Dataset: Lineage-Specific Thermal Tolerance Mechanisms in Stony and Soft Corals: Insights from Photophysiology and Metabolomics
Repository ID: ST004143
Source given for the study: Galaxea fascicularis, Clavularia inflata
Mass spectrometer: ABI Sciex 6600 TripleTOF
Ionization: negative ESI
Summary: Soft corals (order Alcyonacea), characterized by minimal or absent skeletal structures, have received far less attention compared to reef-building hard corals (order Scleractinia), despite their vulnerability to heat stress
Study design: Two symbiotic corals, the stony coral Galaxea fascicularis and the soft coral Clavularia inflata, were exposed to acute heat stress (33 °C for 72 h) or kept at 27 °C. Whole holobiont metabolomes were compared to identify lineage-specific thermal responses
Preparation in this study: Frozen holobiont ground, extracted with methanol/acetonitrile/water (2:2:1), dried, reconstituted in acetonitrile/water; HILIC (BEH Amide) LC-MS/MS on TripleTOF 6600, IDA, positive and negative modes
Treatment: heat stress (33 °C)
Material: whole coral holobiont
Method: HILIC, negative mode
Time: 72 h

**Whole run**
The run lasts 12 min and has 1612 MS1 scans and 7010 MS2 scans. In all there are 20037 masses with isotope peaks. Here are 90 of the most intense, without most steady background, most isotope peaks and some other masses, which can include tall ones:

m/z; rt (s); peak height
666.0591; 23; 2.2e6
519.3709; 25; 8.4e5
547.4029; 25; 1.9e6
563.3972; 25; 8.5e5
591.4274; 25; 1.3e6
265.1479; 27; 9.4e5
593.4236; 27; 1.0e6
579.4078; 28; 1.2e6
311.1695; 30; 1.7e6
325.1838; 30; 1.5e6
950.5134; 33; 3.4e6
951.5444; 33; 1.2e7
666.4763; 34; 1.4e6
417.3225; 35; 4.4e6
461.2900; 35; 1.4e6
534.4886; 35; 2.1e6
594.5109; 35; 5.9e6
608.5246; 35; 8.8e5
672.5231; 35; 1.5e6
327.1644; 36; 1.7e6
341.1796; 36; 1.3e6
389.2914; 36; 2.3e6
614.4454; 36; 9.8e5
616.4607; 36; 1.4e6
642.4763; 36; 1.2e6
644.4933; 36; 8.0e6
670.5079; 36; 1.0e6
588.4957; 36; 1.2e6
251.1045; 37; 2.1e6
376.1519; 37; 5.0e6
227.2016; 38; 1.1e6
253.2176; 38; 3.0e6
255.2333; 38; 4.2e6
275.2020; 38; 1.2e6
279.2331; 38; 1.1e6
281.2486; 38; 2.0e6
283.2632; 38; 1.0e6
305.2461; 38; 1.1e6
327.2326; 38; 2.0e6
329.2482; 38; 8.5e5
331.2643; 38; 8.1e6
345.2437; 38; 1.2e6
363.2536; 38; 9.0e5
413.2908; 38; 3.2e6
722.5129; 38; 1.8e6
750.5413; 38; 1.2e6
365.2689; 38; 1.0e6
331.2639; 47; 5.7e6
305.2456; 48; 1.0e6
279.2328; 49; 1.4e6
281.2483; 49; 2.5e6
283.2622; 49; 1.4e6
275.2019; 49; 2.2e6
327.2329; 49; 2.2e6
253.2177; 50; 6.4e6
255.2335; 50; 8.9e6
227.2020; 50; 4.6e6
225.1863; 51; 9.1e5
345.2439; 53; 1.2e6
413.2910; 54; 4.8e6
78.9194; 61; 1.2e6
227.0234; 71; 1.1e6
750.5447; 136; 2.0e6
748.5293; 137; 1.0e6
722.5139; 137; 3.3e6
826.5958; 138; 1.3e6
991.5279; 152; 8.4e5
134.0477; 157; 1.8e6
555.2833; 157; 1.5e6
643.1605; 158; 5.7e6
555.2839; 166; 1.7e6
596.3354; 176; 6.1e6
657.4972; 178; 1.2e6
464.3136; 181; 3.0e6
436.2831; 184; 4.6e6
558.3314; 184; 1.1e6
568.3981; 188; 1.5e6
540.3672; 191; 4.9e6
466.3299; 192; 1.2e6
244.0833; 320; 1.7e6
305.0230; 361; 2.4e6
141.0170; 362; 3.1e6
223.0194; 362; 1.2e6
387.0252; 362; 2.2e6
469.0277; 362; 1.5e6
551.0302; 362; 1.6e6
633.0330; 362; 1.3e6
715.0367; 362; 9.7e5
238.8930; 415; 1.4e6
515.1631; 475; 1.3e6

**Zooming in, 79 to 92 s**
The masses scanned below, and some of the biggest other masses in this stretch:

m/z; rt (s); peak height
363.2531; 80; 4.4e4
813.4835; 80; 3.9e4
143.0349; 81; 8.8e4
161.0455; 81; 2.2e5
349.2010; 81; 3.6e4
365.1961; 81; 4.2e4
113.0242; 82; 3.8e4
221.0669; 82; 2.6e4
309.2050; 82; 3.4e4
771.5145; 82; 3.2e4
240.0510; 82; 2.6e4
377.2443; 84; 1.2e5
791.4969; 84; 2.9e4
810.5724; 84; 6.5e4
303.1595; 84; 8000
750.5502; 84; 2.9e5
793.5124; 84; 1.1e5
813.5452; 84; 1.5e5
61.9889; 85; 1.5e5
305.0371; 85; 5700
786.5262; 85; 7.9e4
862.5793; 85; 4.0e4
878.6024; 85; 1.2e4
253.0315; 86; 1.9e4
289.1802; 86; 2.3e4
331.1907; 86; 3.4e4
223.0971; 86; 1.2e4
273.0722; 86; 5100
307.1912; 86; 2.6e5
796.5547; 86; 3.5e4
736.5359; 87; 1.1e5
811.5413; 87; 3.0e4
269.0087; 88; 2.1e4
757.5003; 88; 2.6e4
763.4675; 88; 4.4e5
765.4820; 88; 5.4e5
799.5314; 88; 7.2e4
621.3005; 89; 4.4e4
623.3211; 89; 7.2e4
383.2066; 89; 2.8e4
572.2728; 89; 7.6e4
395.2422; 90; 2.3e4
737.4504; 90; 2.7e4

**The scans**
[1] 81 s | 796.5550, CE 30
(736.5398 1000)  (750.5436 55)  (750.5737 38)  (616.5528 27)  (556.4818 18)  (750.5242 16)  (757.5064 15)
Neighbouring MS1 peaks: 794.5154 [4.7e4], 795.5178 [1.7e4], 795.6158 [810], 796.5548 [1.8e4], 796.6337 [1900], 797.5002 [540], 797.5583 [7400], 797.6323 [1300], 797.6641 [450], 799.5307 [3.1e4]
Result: Tentative composition C44H78NO11-. Another ion of the same compound would help confirm this. (p = 0.75).
Annotated peaks: m/z 736.5398 C42H74NO9-

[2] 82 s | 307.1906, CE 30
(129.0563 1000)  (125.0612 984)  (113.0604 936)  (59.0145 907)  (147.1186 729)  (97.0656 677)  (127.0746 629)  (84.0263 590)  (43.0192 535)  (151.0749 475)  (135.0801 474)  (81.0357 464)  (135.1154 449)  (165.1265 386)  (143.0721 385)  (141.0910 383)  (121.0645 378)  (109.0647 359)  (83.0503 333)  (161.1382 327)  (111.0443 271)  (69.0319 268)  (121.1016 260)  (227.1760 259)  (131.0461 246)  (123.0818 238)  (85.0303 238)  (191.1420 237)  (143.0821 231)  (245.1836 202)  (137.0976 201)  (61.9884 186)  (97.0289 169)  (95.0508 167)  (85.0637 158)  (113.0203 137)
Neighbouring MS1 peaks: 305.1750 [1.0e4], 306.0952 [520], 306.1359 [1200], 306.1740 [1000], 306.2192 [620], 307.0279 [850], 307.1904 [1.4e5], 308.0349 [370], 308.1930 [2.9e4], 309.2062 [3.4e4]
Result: Ion formula C18H27O4-; adduct and structure open. (p = 1.00).
Annotated peaks: m/z 147.1186 C11H15- | m/z 143.0721 C7H11O3- | m/z 141.0910 C8H13O2- | m/z 137.0976 C9H13O- | m/z 129.0563 C6H9O3- | m/z 125.0612 C7H9O2- | m/z 123.0818 C8H11O- | m/z 121.1016 C9H13- | m/z 113.0604 C6H9O2- | m/z 111.0443 C6H7O2- | m/z 109.0647 C7H9O- | m/z 97.0656 C6H9O- | m/z 97.0289 C5H5O2- | m/z 95.0508 C6H7O- | m/z 83.0503 C5H7O- | m/z 81.0357 C5H5O- | m/z 59.0145 C2H3O2- | m/z 43.0192 C2H3O-

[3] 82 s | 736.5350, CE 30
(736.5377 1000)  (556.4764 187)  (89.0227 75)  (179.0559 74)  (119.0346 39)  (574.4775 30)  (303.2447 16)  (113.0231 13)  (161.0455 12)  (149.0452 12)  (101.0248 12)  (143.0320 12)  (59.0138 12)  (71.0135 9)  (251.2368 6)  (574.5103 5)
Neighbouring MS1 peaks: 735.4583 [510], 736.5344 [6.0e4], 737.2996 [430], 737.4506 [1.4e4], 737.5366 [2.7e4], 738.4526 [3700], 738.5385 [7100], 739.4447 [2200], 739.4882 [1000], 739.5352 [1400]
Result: Likely the lipid HexCer 36:4;O3 (C42H75NO9, [M-H]-). (p = 0.80).
Annotated peaks: m/z 736.5377 C42H74NO9- (precursor) | m/z 556.4764 C36H62NO3- | m/z 179.0559 C6H11O6- | m/z 161.0455 C6H9O5- | m/z 149.0452 C5H9O5- | m/z 119.0346 C4H7O4- | m/z 101.0248 C4H5O3- | m/z 71.0135 C3H3O2- | m/z 59.0138 C2H3O2-

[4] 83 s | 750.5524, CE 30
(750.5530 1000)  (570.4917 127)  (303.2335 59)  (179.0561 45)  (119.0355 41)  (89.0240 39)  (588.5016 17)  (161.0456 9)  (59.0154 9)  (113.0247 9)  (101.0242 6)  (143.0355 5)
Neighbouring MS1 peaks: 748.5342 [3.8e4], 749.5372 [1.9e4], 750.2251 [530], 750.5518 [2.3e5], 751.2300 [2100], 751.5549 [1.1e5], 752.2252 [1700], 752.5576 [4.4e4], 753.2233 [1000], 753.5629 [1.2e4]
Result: Comes out with scan 1, and together they fit one molecule, C43H77NO9, as [M+HCOO]- there and [M-H]- here. So this ion is probably C43H76NO9-.
Annotated peaks: m/z 750.5530 C43H76NO9- (precursor) | m/z 588.5016 C37H66NO4- | m/z 570.4917 C37H64NO3- | m/z 303.2335 C20H31O2- | m/z 179.0561 C6H11O6- | m/z 161.0456 C6H9O5- | m/z 143.0355 C6H7O4- | m/z 119.0355 C4H7O4- | m/z 113.0247 C5H5O3- | m/z 101.0242 C4H5O3- | m/z 89.0240 C3H5O3-

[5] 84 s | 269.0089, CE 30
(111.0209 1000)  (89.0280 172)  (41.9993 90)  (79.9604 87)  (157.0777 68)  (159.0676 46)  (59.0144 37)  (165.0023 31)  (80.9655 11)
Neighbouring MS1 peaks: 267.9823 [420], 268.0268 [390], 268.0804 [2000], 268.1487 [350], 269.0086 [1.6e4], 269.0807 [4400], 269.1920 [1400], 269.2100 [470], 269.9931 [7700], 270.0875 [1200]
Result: Ranked ion formulas (unconfirmed): C6H11N2O6P2-, score 0.14. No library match.

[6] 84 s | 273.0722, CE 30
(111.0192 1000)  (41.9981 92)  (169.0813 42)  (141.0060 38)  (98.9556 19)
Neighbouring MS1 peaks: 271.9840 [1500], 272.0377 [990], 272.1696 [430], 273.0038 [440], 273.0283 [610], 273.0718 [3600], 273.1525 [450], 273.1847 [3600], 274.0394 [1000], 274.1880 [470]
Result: Likely formula C10H14N2O7 ([M-H]-, ion C10H13N2O7-). (p = 0.86) The spectrum may be mixed.
Annotated peaks: m/z 111.0192 C4H3N2O2- | m/z 41.9981 CNO-

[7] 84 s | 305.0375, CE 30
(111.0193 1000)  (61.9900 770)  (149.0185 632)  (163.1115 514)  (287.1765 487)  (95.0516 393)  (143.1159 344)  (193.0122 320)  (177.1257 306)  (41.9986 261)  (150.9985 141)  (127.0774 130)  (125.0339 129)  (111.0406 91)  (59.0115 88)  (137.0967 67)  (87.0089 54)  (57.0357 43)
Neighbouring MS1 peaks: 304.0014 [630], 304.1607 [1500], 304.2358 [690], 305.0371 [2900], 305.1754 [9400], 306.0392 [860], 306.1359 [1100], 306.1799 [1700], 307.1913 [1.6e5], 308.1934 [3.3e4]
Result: Fragments with one fitting formula: 111.0193 C4H3N2O2-, 87.0089 C3H3O3-. Formula: undetermined. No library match. The spectrum may be mixed.

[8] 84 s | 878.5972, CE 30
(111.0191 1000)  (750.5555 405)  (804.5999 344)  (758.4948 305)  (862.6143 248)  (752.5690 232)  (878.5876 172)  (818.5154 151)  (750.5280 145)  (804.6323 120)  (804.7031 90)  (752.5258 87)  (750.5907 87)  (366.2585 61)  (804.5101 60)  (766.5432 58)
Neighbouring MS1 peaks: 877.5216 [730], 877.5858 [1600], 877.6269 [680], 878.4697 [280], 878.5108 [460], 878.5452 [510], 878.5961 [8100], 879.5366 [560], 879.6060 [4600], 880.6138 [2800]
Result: Losses from the precursor: C2H2O3 to 804.5999. Fragments with one fitting formula: 111.0191 C4H3N2O2-. Formula: undetermined. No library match.

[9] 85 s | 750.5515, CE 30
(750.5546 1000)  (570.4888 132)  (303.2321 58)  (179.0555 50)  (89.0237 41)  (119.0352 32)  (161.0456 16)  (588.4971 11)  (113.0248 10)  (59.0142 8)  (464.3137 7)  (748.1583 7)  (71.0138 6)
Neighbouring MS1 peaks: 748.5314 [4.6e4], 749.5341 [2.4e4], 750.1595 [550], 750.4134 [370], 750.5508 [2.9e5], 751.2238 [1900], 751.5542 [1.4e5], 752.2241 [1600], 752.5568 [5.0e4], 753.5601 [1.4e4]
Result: Appears at about the same time as scan 1, and the two masses fit one molecule, C43H77NO9, as [M+HCOO]- there and [M-H]- here. That would make the ion C43H76NO9-.
Annotated peaks: m/z 750.5546 C43H76NO9- (precursor) | m/z 588.4971 C37H66NO4- | m/z 570.4888 C37H64NO3- | m/z 303.2321 C20H31O2- | m/z 179.0555 C6H11O6- | m/z 161.0456 C6H9O5- | m/z 119.0352 C4H7O4- | m/z 113.0248 C5H5O3- | m/z 89.0237 C3H5O3- | m/z 71.0138 C3H3O2- | m/z 59.0142 C2H3O2-

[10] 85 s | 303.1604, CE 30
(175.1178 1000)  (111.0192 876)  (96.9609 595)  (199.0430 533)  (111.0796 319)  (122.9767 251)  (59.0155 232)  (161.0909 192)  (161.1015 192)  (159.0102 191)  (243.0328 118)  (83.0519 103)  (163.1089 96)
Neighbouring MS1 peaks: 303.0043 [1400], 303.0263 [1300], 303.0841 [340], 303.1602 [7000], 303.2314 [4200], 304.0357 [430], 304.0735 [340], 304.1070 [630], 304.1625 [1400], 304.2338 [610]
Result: Tentative composition C18H23O4-. A better scan would help confirm this. Much of the strong signal is not assigned to this ion. The spectrum may be mixed.

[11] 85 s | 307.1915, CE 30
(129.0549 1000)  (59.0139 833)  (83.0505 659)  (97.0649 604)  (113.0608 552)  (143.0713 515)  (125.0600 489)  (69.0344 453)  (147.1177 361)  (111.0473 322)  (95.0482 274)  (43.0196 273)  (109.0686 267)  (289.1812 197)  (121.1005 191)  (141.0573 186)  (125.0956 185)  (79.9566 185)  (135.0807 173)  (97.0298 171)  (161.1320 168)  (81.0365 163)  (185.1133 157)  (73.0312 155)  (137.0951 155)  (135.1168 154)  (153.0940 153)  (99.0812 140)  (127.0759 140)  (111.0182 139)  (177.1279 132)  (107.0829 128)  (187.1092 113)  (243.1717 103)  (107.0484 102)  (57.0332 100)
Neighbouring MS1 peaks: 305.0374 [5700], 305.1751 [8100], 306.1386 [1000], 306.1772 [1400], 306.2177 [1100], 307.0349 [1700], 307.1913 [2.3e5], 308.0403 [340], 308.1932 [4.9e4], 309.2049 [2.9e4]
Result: Ion formula C18H27O4-; adduct and structure open. (p = 1.00).
Annotated peaks: m/z 289.1812 C18H25O3- | m/z 177.1279 C12H17O- | m/z 147.1177 C11H15- | m/z 143.0713 C7H11O3- | m/z 135.1168 C10H15- | m/z 135.0807 C9H11O- | m/z 129.0549 C6H9O3- | m/z 127.0759 C7H11O2- | m/z 125.0600 C7H9O2- | m/z 113.0608 C6H9O2- | m/z 99.0812 C6H11O- | m/z 97.0649 C6H9O- | m/z 97.0298 C5H5O2- | m/z 83.0505 C5H7O- | m/z 69.0344 C4H5O- | m/z 59.0139 C2H3O2- | m/z 43.0196 C2H3O-

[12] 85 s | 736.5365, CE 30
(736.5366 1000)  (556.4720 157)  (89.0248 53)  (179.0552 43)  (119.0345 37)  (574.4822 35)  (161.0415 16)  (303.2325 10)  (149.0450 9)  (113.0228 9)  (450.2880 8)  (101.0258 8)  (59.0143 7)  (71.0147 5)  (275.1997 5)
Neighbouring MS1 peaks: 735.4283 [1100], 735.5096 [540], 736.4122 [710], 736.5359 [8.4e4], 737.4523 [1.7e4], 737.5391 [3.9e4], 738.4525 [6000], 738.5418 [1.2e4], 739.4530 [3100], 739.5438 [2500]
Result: Tentative composition C42H74NO9-. (p = 0.84). Likely class: Sphingolipids.
Annotated peaks: m/z 736.5366 C42H74NO9- (precursor) | m/z 574.4822 C36H64NO4- | m/z 556.4720 C36H62NO3- | m/z 450.2880 C25H40NO6- | m/z 303.2325 C20H31O2- | m/z 179.0552 C6H11O6- | m/z 149.0450 C5H9O5- | m/z 119.0345 C4H7O4- | m/z 89.0248 C3H5O3- | m/z 59.0143 C2H3O2-

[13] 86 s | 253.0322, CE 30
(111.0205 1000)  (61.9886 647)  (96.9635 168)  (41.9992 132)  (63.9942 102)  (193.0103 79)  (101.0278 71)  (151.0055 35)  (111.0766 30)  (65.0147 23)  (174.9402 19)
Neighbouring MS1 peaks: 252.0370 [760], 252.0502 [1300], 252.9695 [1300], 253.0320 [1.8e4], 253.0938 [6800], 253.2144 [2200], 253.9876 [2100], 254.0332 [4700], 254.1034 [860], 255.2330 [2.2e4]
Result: Formula: undetermined. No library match.

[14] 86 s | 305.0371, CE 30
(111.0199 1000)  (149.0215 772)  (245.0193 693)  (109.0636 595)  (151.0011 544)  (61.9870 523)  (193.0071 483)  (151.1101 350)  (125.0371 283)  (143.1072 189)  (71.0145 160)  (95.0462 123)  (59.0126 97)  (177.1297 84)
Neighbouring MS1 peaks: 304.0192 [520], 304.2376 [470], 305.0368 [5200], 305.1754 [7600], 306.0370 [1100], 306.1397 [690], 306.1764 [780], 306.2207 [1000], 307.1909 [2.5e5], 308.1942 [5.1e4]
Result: Fragments with one fitting formula: 71.0145 C3H3O2-. Ranked ion formulas (unconfirmed): C9H13N4O4S2-, score 0.24. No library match. The spectrum may be mixed.

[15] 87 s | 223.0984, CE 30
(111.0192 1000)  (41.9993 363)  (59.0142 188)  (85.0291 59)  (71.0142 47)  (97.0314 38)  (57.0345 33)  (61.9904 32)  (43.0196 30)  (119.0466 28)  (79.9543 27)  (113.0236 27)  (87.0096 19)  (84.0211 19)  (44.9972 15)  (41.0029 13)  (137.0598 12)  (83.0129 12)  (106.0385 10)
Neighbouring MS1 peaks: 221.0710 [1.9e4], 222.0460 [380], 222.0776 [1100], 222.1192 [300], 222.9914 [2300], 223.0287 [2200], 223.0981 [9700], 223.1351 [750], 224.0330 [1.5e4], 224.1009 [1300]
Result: Ion formula C12H15O4-; adduct and structure open. A better scan would help confirm this. Much of the strong signal is not assigned to this ion.

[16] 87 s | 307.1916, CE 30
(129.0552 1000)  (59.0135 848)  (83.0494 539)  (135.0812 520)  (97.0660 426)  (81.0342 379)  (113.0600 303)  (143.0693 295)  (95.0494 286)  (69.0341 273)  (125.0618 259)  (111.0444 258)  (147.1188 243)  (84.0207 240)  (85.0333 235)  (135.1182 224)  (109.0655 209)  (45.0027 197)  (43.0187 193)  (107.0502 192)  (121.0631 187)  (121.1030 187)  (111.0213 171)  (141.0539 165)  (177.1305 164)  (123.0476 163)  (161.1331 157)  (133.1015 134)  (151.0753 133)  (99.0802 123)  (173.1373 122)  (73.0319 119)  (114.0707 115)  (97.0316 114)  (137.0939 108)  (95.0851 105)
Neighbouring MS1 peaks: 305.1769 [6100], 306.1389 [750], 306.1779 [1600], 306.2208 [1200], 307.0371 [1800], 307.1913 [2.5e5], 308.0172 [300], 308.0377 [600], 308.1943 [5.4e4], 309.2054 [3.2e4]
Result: A weak lead: FA 18:4;O2, C18H28O4, [M-H]-. (p = 0.74).
Annotated peaks: m/z 161.1331 C12H17- | m/z 151.0753 C9H11O2- | m/z 147.1188 C11H15- | m/z 135.1182 C10H15- | m/z 135.0812 C9H11O- | m/z 133.1015 C10H13- | m/z 129.0552 C6H9O3- | m/z 125.0618 C7H9O2- | m/z 121.1030 C9H13- | m/z 113.0600 C6H9O2- | m/z 111.0444 C6H7O2- | m/z 109.0655 C7H9O- | m/z 107.0502 C7H7O- | m/z 97.0660 C6H9O- | m/z 95.0494 C6H7O- | m/z 83.0494 C5H7O- | m/z 81.0342 C5H5O- | m/z 69.0341 C4H5O- | m/z 59.0135 C2H3O2- | m/z 43.0187 C2H3O-

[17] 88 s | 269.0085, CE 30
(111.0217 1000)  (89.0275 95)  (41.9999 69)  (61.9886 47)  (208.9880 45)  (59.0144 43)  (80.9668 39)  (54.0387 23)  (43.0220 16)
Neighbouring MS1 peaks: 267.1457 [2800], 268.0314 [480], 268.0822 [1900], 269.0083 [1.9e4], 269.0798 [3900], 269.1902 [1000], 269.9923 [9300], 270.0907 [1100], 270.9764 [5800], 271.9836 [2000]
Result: Ranked ion formulas (unconfirmed): C6H11N2O6P2-, score 0.09. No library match.

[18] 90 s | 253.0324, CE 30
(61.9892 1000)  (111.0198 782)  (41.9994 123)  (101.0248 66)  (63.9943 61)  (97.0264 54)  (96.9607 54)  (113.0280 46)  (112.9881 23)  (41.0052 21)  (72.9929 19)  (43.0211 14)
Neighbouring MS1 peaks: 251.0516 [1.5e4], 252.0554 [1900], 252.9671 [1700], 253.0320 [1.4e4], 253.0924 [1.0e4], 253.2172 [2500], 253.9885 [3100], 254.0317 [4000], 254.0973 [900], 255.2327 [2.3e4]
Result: Fragments with one fitting formula: 101.0248 C4H5O3-. Ranked ion formulas (unconfirmed): C7H13N2O4S2-, score 0.18. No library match. The spectrum may be mixed.

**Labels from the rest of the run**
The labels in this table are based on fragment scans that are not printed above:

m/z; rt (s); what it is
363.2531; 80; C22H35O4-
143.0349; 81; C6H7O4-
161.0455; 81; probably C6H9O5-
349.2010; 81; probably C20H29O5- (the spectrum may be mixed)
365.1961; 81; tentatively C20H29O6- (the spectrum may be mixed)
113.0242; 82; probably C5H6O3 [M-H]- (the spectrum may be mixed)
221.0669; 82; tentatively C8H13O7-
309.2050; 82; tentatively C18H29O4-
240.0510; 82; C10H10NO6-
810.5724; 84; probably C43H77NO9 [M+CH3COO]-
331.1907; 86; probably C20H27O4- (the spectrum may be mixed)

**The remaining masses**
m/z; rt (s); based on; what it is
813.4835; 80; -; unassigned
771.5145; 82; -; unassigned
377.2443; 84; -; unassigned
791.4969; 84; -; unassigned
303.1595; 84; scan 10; tentatively C18H23O4- (the spectrum may be mixed)
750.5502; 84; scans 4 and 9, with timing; probably [M-H]- of the molecule that gives 810.5724 (C43H77NO9)
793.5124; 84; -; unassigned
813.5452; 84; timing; probably [M+NO3]- of the molecule that gives 810.5724 (C43H77NO9)
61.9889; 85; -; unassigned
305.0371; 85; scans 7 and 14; unassigned
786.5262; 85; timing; probably [M+Cl]- of the molecule that gives 810.5724 (C43H77NO9)
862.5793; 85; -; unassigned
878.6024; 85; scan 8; unassigned
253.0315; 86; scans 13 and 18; unassigned
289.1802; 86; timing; probably [M-H-H2O]- of the molecule that gives 307.1912 (tentatively FA 18:4;O2)
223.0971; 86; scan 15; probably C12H15O4- (the spectrum may be mixed)
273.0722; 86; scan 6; probably C10H14N2O7 [M-H]- (the spectrum may be mixed)
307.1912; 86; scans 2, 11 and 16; tentatively FA 18:4;O2, C18H28O4 [M-H]-
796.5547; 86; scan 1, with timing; probably [M+CH3COO]- of the molecule that gives 736.5359 (likely HexCer 36:4;O3)
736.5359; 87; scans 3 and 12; likely HexCer 36:4;O3, C42H75NO9 [M-H]-
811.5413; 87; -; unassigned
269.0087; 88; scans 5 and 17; unassigned
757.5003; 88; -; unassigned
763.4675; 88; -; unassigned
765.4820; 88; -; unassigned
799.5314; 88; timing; probably [M+NO3]- of the molecule that gives 736.5359 (likely HexCer 36:4;O3)
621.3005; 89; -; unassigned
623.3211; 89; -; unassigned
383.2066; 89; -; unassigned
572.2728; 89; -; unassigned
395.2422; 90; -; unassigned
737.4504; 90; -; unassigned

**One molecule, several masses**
- At 84 s, 4 masses probably come from one molecule, C43H77NO9: 810.5724 [M+CH3COO]-, 750.5502 [M-H]-, 786.5262 [M+Cl]- and 813.5452 [M+NO3]-.
- At 86 s, 2 masses probably come from one molecule, tentatively FA 18:4;O2 (C18H28O4): 307.1912 [M-H]- and 289.1802 [M-H-H2O]-.
- At 87 s, 3 masses probably come from one molecule, likely HexCer 36:4;O3 (C42H75NO9): 736.5359 [M-H]-, 796.5547 [M+CH3COO]- and 799.5314 [M+NO3]-.